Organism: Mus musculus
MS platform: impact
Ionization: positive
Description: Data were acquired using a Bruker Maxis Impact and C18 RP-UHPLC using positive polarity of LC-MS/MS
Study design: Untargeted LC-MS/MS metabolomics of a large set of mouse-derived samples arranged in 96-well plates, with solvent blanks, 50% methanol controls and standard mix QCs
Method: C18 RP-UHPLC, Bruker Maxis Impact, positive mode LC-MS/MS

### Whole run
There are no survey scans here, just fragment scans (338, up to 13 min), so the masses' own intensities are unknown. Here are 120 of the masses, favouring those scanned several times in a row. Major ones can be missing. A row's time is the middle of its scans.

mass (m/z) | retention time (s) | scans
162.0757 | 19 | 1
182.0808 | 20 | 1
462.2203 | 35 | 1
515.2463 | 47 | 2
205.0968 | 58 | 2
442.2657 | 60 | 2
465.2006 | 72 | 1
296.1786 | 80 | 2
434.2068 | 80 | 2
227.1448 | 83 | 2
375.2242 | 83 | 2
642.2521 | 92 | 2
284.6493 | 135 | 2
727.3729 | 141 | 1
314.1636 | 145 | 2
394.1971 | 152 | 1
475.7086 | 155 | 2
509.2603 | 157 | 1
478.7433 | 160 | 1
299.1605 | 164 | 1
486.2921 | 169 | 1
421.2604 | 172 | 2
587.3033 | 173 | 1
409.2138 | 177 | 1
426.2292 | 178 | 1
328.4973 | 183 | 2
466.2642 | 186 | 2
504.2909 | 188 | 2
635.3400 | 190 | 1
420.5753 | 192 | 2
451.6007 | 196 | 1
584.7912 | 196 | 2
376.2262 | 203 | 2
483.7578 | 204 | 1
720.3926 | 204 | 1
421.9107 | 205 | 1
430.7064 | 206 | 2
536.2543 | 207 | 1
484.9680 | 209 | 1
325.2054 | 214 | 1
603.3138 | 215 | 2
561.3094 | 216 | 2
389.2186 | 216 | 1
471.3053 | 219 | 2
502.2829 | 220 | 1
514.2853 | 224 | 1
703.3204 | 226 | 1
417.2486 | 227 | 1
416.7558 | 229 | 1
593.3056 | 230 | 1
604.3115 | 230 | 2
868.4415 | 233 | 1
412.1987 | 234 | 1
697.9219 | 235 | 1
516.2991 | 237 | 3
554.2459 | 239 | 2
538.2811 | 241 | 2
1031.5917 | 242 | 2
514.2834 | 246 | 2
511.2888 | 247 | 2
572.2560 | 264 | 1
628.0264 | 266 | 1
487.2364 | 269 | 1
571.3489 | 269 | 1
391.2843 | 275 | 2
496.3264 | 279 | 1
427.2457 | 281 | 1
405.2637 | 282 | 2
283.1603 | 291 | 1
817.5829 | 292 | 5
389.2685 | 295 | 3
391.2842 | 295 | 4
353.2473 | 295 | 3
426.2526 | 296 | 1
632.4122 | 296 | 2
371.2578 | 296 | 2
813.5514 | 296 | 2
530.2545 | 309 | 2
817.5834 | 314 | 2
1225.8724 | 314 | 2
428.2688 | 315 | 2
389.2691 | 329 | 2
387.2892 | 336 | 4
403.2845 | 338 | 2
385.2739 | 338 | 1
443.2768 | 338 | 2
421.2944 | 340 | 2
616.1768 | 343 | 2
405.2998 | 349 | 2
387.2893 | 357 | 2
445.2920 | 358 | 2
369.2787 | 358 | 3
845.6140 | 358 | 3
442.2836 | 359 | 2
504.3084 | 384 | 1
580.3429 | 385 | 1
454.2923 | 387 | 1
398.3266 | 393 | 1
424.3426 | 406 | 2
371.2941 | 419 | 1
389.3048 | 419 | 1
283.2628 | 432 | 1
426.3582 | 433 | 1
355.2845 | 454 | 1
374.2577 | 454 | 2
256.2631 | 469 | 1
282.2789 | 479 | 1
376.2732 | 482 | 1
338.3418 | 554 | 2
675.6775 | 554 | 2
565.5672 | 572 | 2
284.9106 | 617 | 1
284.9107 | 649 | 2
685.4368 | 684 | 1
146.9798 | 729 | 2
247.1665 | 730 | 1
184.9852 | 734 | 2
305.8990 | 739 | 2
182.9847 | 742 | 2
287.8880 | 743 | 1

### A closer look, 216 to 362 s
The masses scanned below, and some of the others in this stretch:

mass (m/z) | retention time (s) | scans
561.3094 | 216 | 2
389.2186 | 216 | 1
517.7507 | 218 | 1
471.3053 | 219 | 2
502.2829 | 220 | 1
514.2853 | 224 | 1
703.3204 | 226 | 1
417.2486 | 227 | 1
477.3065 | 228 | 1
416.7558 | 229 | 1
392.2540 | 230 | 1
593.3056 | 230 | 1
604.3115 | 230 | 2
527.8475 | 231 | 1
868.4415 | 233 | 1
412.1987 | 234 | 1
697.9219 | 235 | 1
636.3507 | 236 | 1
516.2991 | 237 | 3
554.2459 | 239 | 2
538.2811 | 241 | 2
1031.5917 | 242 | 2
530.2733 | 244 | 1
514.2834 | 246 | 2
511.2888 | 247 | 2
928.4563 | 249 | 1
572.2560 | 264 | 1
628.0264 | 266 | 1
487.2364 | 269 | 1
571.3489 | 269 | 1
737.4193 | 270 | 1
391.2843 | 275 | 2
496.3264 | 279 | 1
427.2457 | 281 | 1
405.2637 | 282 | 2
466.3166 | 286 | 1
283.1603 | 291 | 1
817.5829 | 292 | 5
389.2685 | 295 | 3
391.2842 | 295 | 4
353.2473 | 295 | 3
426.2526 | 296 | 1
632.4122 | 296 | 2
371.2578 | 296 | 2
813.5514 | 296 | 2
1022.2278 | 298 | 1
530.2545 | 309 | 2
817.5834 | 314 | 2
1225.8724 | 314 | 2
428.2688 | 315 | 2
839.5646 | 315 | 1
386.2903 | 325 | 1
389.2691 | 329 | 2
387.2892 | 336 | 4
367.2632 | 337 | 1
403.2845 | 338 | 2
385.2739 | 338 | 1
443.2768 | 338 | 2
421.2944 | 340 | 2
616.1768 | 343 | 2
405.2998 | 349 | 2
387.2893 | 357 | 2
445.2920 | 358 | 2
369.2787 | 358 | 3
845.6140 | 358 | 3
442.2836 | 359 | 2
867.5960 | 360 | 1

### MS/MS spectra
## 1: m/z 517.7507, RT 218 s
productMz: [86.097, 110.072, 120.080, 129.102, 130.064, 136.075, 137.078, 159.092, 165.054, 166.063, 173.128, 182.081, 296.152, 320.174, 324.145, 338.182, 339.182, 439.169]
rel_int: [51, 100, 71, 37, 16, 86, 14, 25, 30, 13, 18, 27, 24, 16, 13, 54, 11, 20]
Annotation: Fragments with one fitting formula: 173.128 C8H17N2O2+, 159.092 C10H11N2+, 136.075 C8H10NO+, 129.102 C6H13N2O+, 86.097 C5H12N+. Possible markers: 159.092 (tryptophan immonium), 136.075 (tyrosine immonium), 86.097 (leucine or isoleucine immonium).

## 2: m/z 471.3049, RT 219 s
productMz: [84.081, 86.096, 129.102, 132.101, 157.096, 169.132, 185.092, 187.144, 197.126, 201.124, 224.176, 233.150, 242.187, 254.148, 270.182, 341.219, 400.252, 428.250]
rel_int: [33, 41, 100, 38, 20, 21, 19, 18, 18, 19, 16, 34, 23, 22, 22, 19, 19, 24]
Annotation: Fragments with one fitting formula: 129.102 C6H13N2O+, 86.096 C5H12N+. Possible markers: 86.096 (leucine or isoleucine immonium).

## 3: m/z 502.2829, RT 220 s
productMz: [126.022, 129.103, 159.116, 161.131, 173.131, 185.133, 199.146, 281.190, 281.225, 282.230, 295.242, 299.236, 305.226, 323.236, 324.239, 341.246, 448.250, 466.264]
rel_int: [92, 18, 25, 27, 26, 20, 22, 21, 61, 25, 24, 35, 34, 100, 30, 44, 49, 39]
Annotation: C25H44NO7S+; most likely C25H43NO7S as [M+H]+. No structure assigned. Class: Steroids and steroid derivatives.
Candidates for C25H43NO7S [M+H]+, with the chance of each: CC(CC(=O)NCCS(=O)(=O)O)C1CCC2C3C(O)C(O)C4CC(O)CCC4(C)C3CCC12C (in silico) 21%; CC12CCC(O)CC1CC(O)C1C2CC(O)C2(C)C(CCCC(=O)NCCS(=O)(=O)O)CCC12 5%; CC(CC(=O)NCCS(=O)(=O)O)C1CCC2C3C(O)CC4CC(O)CCC4(C)C3CC(O)C12C 3%; none of these 71%
Fragment ions: 126.022 = C2H8NO3S+; 159.116 = C12H15+; 161.131 = C12H17+; 185.133 = C14H17+; 295.242 = C22H31+; 299.236 = C21H31O+; 305.226 = C23H29+; 323.236 = C23H31O+; 341.246 = C23H33O2+; 448.250 = C25H38NO4S+

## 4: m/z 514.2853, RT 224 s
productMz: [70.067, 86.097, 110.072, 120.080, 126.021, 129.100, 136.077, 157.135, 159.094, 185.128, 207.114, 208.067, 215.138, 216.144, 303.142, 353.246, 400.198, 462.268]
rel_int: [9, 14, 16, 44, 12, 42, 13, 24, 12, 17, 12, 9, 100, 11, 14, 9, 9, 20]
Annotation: Fragments with one fitting formula: 120.080 C8H10N+. Possible markers: 120.080 (phenylalanine immonium).

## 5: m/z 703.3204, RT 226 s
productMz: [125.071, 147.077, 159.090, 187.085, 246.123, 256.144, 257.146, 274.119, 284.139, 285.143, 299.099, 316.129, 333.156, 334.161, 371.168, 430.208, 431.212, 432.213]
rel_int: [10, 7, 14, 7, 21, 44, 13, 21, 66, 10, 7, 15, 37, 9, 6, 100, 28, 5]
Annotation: [M+H]+ of C35H42N8O8; probably NC(=O)CCC(NC(=O)C(Cc1c[nH]c2ccccc12)NC(=O)C1CCCN1C(=O)C(Cc1c[nH]c2ccccc12)NC(=O)C(N)CO)C(=O)O or a near isomer.
Fragment ions: 125.071 = C6H9N2O+; 246.123 = C13H16N3O2+; 256.144 = C15H18N3O+; 274.119 = C14H16N3O3+; 284.139 = C16H18N3O2+; 299.099 = C12H11N8O2+; 316.129 = C16H18N3O4+; 371.168 = C18H27O8+; 430.208 = C21H28N5O5+

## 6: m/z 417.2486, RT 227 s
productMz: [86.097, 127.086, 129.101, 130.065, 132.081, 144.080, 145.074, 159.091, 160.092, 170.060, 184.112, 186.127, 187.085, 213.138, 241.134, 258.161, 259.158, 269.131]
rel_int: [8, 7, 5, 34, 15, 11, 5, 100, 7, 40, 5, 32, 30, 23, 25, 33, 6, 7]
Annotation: Tentatively CC(C)CC(NC(=O)C(NC(=O)C(N)Cc1c[nH]c2ccccc12)C(C)C)C(=O)O or a related isomer (C22H32N4O4, [M+H]+).
Candidates for C22H32N4O4 [M+H]+, with the chance of each: CC(C)CC(NC(=O)C(NC(=O)C(N)Cc1c[nH]c2ccccc12)C(C)C)C(=O)O 24%; CCC(C)C(NC(=O)C(NC(=O)C(N)Cc1c[nH]c2ccccc12)C(C)C)C(=O)O 7%; none of these 69%
Fragment ions: 86.097 = C5H12N+; 127.086 = C6H11N2O+; 130.065 = C9H8N+; 132.081 = C9H10N+; 144.080 = C10H10N+; 159.091 = C10H11N2+; 170.060 = C11H8NO+; 184.112 = C13H14N+; 186.127 = C13H16N+; 213.138 = C14H17N2+; 241.134 = C15H17N2O+; 258.161 = C17H22O2+•

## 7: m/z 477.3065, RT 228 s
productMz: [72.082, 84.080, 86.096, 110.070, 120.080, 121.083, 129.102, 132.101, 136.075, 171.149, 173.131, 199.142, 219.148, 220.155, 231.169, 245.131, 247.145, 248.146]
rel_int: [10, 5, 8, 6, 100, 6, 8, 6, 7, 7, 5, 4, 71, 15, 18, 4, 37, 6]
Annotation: Composition C25H41N4O5+; not identified further.
Fragment ions: 84.080 = C5H10N+; 86.096 = C5H12N+; 120.080 = C8H10N+; 129.102 = C6H13N2O+; 132.101 = C6H14NO2+; 136.075 = C8H10NO+; 171.149 = C9H19N2O+; 173.131 = C13H17+; 219.148 = C13H19N2O+; 220.155 = C10H22NO4+; 231.169 = C11H23N2O3+

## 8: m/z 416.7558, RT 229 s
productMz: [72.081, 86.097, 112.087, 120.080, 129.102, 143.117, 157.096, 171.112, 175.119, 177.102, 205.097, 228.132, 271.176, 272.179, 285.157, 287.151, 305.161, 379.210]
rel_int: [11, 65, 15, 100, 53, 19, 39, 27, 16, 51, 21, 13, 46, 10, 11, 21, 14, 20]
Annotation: Fragments with one fitting formula: 157.096 C7H13N2O2+, 129.102 C6H13N2O+, 120.080 C8H10N+, 112.087 C5H10N3+. Possible markers: 120.080 (phenylalanine immonium).

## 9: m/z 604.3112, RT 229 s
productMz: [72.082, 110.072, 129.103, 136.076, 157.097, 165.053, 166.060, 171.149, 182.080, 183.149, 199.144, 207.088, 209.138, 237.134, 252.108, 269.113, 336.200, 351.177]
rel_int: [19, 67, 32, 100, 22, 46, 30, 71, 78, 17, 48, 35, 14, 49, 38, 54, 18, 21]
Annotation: Fragments with one fitting formula: 171.149 C9H19N2O+, 166.060 C7H8N3O2+, 157.097 C7H13N2O2+, 136.076 C8H10NO+. Possible markers: 136.076 (tyrosine immonium).

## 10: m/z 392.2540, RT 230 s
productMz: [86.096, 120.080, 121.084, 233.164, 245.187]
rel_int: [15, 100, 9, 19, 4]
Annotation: Tentatively Phe-Leu-Ile, CCC(C)C(NC(=O)C(CC(C)C)NC(=O)C(N)Cc1ccccc1)C(=O)O or a related isomer (C21H33N3O4, [M+H]+). Class: Polypeptides.
Fragment ions: 86.096 = C5H12N+; 120.080 = C8H10N+; 233.164 = C14H21N2O+

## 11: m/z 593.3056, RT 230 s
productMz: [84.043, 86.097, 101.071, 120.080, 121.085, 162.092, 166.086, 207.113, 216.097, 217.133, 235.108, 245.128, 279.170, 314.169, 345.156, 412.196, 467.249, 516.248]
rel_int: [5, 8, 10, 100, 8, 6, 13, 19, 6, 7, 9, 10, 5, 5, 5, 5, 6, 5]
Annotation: Fragments with one fitting formula: 166.086 C9H12NO2+, 101.071 C4H9N2O+.

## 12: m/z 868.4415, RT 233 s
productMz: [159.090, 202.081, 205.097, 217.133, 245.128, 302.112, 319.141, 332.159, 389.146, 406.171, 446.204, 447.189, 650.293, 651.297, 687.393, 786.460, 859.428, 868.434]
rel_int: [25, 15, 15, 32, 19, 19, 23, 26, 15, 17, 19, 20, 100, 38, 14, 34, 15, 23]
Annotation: Unknown.

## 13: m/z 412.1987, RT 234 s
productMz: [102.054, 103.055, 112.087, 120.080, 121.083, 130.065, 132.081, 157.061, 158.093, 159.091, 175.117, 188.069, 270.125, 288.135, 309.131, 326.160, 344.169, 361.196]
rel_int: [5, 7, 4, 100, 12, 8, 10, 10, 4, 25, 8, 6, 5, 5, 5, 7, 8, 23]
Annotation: Fragments with one fitting formula: 159.091 C10H11N2+, 132.081 C9H10N+, 130.065 C9H8N+, 120.080 C8H10N+. Possible markers: 159.091 (tryptophan immonium), 120.080 (phenylalanine immonium).

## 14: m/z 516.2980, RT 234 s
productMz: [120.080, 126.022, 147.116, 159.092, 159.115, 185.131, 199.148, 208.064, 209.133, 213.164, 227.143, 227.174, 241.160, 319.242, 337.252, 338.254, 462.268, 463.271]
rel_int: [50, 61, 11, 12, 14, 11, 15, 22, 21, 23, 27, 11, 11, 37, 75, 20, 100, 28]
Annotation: Composition C26H46NO7S+; not identified further. Class: Steroids and steroid derivatives.
Fragment ions: 120.080 = C8H10N+; 126.022 = C2H8NO3S+; 147.116 = C11H15+; 185.131 = C14H17+; 199.148 = C15H19+; 209.133 = C16H17+; 213.164 = C16H21+; 227.143 = C16H19O+; 319.242 = C24H31+; 337.252 = C24H33O+

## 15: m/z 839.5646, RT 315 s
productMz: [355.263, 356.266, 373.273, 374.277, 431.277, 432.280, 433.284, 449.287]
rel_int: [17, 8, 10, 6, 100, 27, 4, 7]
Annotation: Composition C48H80NaO10+; not identified further. Class: Steroids and steroid derivatives.
Fragment ions: 355.263 = C24H35O2+; 373.273 = C24H37O3+; 431.277 = C24H40NaO5+; 449.287 = C24H42NaO6+

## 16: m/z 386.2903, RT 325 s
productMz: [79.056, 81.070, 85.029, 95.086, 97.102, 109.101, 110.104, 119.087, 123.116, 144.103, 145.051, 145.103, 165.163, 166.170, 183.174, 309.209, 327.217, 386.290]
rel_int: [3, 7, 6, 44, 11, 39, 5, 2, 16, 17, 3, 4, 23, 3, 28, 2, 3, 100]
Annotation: Composition C21H40NO5+; not identified further.
Fragment ions: 81.070 = C6H9+; 95.086 = C7H11+; 109.101 = C8H13+; 123.116 = C9H15+; 165.163 = C12H21+; 183.174 = C12H23O+; 327.217 = C18H31O5+; 386.290 = precursor

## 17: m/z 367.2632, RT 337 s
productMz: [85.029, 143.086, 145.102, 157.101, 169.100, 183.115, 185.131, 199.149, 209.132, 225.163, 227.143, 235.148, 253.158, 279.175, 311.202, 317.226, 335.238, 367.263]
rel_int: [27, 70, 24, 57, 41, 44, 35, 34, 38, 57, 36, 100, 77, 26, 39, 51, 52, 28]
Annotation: Composition C25H35O2+; not identified further. Another ion of the same compound would help confirm this.
Fragment ions: 85.029 = C4H5O2+; 143.086 = C11H11+; 157.101 = C12H13+; 169.100 = C13H13+; 185.131 = C14H17+; 209.132 = C16H17+; 225.163 = C17H21+; 227.143 = C16H19O+; 235.148 = C18H19+; 253.158 = C18H21O+; 317.226 = C24H29+; 367.263 = precursor

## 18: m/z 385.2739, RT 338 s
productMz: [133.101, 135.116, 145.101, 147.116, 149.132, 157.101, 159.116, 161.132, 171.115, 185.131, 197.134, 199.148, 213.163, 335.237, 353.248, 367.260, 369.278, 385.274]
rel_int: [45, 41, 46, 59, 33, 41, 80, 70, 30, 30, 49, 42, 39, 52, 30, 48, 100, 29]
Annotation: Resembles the [M+H-2H2O]+ spectrum of a known compound (COC(=O)CCC(C)C1CC(O)C2C3C(O)CC4CC(O)CCC4(C)C3CCC12C, m/z 387.2894); the precursor differs by -H2. Ion formula C25H37O3+. The link is tentative.
Fragment ions: 133.101 = C10H13+; 135.116 = C10H15+; 145.101 = C11H13+; 147.116 = C11H15+; 149.132 = C11H17+; 157.101 = C12H13+; 159.116 = C12H15+; 161.132 = C12H17+; 185.131 = C14H17+; 199.148 = C15H19+; 213.163 = C16H21+; 335.237 = C24H31O+; 385.274 = precursor

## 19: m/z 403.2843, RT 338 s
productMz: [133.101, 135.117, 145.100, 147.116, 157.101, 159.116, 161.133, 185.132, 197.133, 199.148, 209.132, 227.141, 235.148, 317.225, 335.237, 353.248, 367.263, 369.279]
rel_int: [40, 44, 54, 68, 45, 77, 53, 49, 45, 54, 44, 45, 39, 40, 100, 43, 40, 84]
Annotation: Composition C25H39O4+; not identified further. Class: Steroids and steroid derivatives.
Candidates, with the chance of each: COC(=O)CCC(C)C1CCC2C3C(=O)CC4CC(O)CCC4(C)C3CC(O)C12C as [M+H-H2O]+ 38%; COC(=O)CCC(C)C1CC(O)C2C3C(O)CC4CC(O)CCC4(C)C3CC(O)C12C as [M+H-2H2O]+ 10%; none of these 52%
Fragment ions: 133.101 = C10H13+; 135.117 = C10H15+; 147.116 = C11H15+; 157.101 = C12H13+; 159.116 = C12H15+; 161.133 = C12H17+; 185.132 = C14H17+; 197.133 = C15H17+; 199.148 = C15H19+; 209.132 = C16H17+; 335.237 = C24H31O+; 367.263 = C25H35O2+

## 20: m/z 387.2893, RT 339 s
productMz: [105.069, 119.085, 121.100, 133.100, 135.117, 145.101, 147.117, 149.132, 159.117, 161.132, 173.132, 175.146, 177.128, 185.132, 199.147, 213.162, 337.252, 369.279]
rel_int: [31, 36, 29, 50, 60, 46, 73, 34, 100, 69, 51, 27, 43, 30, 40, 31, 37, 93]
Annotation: [M+H-2H2O]+ of C25H42O5; probably COC(=O)CCC(C)C1CCC2C3C(O)C(O)C4CC(O)CCC4(C)C3CCC12C or a near isomer. Class: Steroids and steroid derivatives.
Candidates, with the chance of each: COC(=O)CCC(C)C1CCC2C3C(O)C(O)C4CC(O)CCC4(C)C3CCC12C as [M+H-2H2O]+ 23%; COC(=O)CCC(C)C1CCC2C3C(O)CC4(O)CC(O)CCC4(C)C3CCC12C as [M+H-2H2O]+ 8%; COC(=O)CCC(C)C1CCC2C3CC(=O)C4CC(O)CCC4(C)C3CCC12C as [M+H-H2O]+ 4%; none of these 65%
Fragment ions: 105.069 = C8H9+; 119.085 = C9H11+; 121.100 = C9H13+; 133.100 = C10H13+; 135.117 = C10H15+; 145.101 = C11H13+; 147.117 = C11H15+; 149.132 = C11H17+; 159.117 = C12H15+; 161.132 = C12H17+; 173.132 = C13H17+; 177.128 = C12H17O+; 185.132 = C14H17+; 199.147 = C15H19+; 337.252 = C24H33O+; 369.279 = C25H37O2+

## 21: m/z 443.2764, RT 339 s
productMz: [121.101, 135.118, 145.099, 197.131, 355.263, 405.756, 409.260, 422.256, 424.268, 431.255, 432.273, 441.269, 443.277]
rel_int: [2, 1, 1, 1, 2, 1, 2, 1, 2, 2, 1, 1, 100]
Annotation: Tentative composition C25H40NaO5+.

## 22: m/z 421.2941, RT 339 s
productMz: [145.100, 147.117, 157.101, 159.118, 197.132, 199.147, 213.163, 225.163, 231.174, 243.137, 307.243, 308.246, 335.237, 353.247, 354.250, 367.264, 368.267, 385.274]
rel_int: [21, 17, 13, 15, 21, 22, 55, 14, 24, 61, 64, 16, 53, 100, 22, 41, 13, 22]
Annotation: Tentatively COC(=O)CCC(C)C1CCC2C3C(O)CC4CC(O)CCC4(C)C3CC(=O)C12C (C25H40O5, [M+H]+). Class: Steroids and steroid derivatives.
Candidates for C25H40O5 [M+H]+, with the chance of each: COC(=O)CCC(C)C1CCC2C3C(O)CC4CC(O)CCC4(C)C3CC(=O)C12C 52%; COC(=O)CCC(C)C1CCC2C3CCC4CC(O)CCC4(C)C3C(O)C(=O)C12C 10%; COC1CCC2(C)C(C1)CC(O)C1C2CC(=O)C2(C)C(C(C)CCC(=O)O)CCC12 (in silico) 3%; none of these 35%
Fragment ions: 145.100 = C11H13+; 147.117 = C11H15+; 157.101 = C12H13+; 197.132 = C15H17+; 199.147 = C15H19+; 213.163 = C16H21+; 225.163 = C17H21+; 231.174 = C16H23O+; 335.237 = C24H31O+; 353.247 = C24H33O2+; 385.274 = C25H37O3+

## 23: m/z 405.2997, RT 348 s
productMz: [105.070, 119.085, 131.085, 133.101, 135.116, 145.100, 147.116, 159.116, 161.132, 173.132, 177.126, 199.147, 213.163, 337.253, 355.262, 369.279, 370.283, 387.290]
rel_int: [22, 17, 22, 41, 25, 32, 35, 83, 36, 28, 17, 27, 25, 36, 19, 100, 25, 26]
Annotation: Composition C25H41O4+; not identified further.
Fragment ions: 105.070 = C8H9+; 119.085 = C9H11+; 131.085 = C10H11+; 133.101 = C10H13+; 135.116 = C10H15+; 145.100 = C11H13+; 147.116 = C11H15+; 159.116 = C12H15+; 161.132 = C12H17+; 173.132 = C13H17+; 177.126 = C12H17O+; 199.147 = C15H19+; 213.163 = C16H21+; 355.262 = C24H35O2+; 369.279 = C25H37O2+

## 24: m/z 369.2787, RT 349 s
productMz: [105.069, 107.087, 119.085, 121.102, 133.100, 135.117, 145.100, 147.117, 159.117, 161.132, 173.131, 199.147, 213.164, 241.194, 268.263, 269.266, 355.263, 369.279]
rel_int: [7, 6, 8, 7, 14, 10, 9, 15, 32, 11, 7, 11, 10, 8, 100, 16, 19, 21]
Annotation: Composition C25H37O2+; not identified further. This scan alone may not settle the call.

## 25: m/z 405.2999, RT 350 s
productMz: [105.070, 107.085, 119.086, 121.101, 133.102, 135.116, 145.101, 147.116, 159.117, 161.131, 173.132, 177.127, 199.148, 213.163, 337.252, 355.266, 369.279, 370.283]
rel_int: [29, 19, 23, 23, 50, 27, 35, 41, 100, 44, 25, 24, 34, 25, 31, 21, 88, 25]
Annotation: C25H41O4+; most likely C25H40O4 as [M+H]+. No structure assigned. Class: Steroids and steroid derivatives.
Candidates for C25H40O4 [M+H]+, with the chance of each: COC(=O)CCC(C)C1CCC2C3C(=O)CC4CC(O)CCC4(C)C3CCC12C 24%; COC(=O)CCC(C)C1CCC2C3CC(=O)C4CC(O)CCC4(C)C3CCC12C 8%; none of these 68%
Fragment ions: 105.070 = C8H9+; 107.085 = C8H11+; 119.086 = C9H11+; 121.101 = C9H13+; 133.102 = C10H13+; 135.116 = C10H15+; 145.101 = C11H13+; 147.116 = C11H15+; 159.117 = C12H15+; 161.131 = C12H17+; 173.132 = C13H17+; 177.127 = C12H17O+; 199.148 = C15H19+; 213.163 = C16H21+; 337.252 = C24H33O+; 369.279 = C25H37O2+

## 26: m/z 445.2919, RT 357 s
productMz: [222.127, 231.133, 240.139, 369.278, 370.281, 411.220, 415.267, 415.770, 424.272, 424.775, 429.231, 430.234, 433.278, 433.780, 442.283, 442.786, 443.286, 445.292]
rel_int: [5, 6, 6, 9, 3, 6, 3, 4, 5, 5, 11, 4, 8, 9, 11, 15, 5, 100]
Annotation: Composition C25H42NaO5+; not identified further. Another ion of the same compound would help confirm this.

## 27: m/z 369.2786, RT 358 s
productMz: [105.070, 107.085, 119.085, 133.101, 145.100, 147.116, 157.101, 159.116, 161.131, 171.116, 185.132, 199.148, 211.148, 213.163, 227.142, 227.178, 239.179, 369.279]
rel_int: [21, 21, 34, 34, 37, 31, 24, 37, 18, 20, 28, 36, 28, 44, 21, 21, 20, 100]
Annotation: Composition C25H37O2+; not identified further. Possibly formed in the source.
Fragment ions: 105.070 = C8H9+; 107.085 = C8H11+; 119.085 = C9H11+; 133.101 = C10H13+; 145.100 = C11H13+; 147.116 = C11H15+; 157.101 = C12H13+; 159.116 = C12H15+; 161.131 = C12H17+; 171.116 = C13H15+; 185.132 = C14H17+; 199.148 = C15H19+; 211.148 = C16H19+; 213.163 = C16H21+; 227.142 = C16H19O+; 227.178 = C17H23+; 239.179 = C18H23+; 369.279 = precursor

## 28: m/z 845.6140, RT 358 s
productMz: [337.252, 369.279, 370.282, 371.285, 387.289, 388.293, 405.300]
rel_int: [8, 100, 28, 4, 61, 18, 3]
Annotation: Composition C50H85O10+; not identified further.
Fragment ions: 337.252 = C24H33O+; 369.279 = C25H37O2+; 387.289 = C25H39O3+

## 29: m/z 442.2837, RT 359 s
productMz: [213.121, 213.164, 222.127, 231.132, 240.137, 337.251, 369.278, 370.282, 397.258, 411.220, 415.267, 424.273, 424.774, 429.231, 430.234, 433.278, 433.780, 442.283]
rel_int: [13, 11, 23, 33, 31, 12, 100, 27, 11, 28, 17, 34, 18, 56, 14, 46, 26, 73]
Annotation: Losses from the precursor: H2O to 424.273.

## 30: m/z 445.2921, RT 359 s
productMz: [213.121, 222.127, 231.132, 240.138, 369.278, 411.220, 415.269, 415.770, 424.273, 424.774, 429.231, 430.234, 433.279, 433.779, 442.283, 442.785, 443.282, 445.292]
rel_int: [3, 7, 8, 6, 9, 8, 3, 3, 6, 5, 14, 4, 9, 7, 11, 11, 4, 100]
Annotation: Composition C25H42NaO5+; not identified further. Another ion of the same compound would help confirm this.

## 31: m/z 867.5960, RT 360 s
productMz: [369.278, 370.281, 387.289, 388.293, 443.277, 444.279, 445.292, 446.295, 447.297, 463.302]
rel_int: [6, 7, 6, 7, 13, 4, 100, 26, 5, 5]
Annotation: Composition C50H84NaO10+; not identified further. Class: Steroids and steroid derivatives.
Fragment ions: 369.278 = C25H37O2+; 387.289 = C25H39O3+; 443.277 = C27H39O5+; 445.292 = C25H42NaO5+; 463.302 = C25H44NaO6+

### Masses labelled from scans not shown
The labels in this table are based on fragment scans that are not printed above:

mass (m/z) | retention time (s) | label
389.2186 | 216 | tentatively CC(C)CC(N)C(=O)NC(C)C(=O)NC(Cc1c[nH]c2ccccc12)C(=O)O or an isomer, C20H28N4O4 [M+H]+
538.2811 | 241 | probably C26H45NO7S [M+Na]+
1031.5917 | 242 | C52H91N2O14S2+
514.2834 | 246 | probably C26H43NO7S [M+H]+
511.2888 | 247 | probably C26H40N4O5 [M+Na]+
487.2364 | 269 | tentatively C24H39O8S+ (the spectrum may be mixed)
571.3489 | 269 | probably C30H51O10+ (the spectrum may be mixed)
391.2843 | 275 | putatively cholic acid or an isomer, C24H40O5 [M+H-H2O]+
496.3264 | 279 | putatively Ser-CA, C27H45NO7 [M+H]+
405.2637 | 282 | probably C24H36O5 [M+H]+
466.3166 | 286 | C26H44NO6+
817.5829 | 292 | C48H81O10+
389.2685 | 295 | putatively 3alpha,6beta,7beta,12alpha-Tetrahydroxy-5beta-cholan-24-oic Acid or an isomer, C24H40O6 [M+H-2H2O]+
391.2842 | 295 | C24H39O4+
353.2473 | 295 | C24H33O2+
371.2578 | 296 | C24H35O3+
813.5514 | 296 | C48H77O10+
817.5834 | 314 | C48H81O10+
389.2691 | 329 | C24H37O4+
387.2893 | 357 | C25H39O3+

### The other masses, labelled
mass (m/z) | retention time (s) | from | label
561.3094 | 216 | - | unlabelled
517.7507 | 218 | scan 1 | unlabelled
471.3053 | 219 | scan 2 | unlabelled
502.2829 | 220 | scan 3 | probably C25H43NO7S [M+H]+
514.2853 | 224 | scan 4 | unlabelled
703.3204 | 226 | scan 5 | likely NC(=O)CCC(NC(=O)C(Cc1c[nH]c2ccccc12)NC(=O)C1CCCN1C(=O)C(Cc1c[nH]c2ccccc12)NC(=O)C(N)CO)C(=O)O or an isomer, C35H42N8O8 [M+H]+
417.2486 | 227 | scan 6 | tentatively CC(C)CC(NC(=O)C(NC(=O)C(N)Cc1c[nH]c2ccccc12)C(C)C)C(=O)O or an isomer, C22H32N4O4 [M+H]+
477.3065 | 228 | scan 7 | C25H41N4O5+
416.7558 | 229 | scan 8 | unlabelled
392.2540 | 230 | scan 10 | tentatively Phe-Leu-Ile or an isomer, C21H33N3O4 [M+H]+
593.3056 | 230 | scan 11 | unlabelled
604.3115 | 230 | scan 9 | unlabelled
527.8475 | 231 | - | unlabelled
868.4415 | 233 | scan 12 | unlabelled
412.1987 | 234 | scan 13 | unlabelled
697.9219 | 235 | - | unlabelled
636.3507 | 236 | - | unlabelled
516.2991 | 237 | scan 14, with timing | probably [M+H]+ of the molecule that gives 538.2811 (C26H45NO7S)
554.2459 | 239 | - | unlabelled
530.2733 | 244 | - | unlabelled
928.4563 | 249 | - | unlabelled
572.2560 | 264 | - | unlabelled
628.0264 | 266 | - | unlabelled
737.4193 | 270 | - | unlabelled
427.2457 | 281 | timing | probably [M+Na]+ of the molecule that gives 405.2637 (C24H36O5)
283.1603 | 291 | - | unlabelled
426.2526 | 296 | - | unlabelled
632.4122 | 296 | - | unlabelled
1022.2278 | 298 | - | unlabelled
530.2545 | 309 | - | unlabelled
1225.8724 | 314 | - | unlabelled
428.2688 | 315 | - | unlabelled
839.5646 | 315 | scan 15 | C48H80NaO10+
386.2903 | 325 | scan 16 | C21H40NO5+
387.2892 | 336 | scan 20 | likely COC(=O)CCC(C)C1CCC2C3C(O)C(O)C4CC(O)CCC4(C)C3CCC12C or an isomer, C25H42O5 [M+H-2H2O]+
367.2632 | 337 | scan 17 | probably C25H35O2+
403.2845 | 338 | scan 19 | C25H39O4+
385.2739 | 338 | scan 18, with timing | probably [M+H-2H2O]+ of the molecule that gives 421.2944 (C25H40O5)
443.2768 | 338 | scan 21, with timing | probably [M+Na]+ of the molecule that gives 421.2944 (C25H40O5)
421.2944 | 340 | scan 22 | tentatively COC(=O)CCC(C)C1CCC2C3C(O)CC4CC(O)CCC4(C)C3CC(=O)C12C, C25H40O5 [M+H]+
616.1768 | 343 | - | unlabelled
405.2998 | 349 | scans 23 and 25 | probably C25H40O4 [M+H]+
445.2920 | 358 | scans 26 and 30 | probably C25H42NaO5+
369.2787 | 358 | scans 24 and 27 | probably C25H37O2+
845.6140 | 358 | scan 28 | C50H85O10+
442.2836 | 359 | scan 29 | unlabelled
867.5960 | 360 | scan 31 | C50H84NaO10+

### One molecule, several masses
- At 241 s, 2 masses probably come from one molecule, C26H45NO7S: 538.2811 [M+Na]+ and 516.2991 [M+H]+.
- At 282 s, 2 masses probably come from one molecule, C24H36O5: 405.2637 [M+H]+ and 427.2457 [M+Na]+.
- At 340 s, 3 masses probably come from one molecule, tentatively COC(=O)CCC(C)C1CCC2C3C(O)CC4CC(O)CCC4(C)C3CC(=O)C12C (C25H40O5): 421.2944 [M+H]+, 443.2768 [M+Na]+ and 385.2739 [M+H-2H2O]+.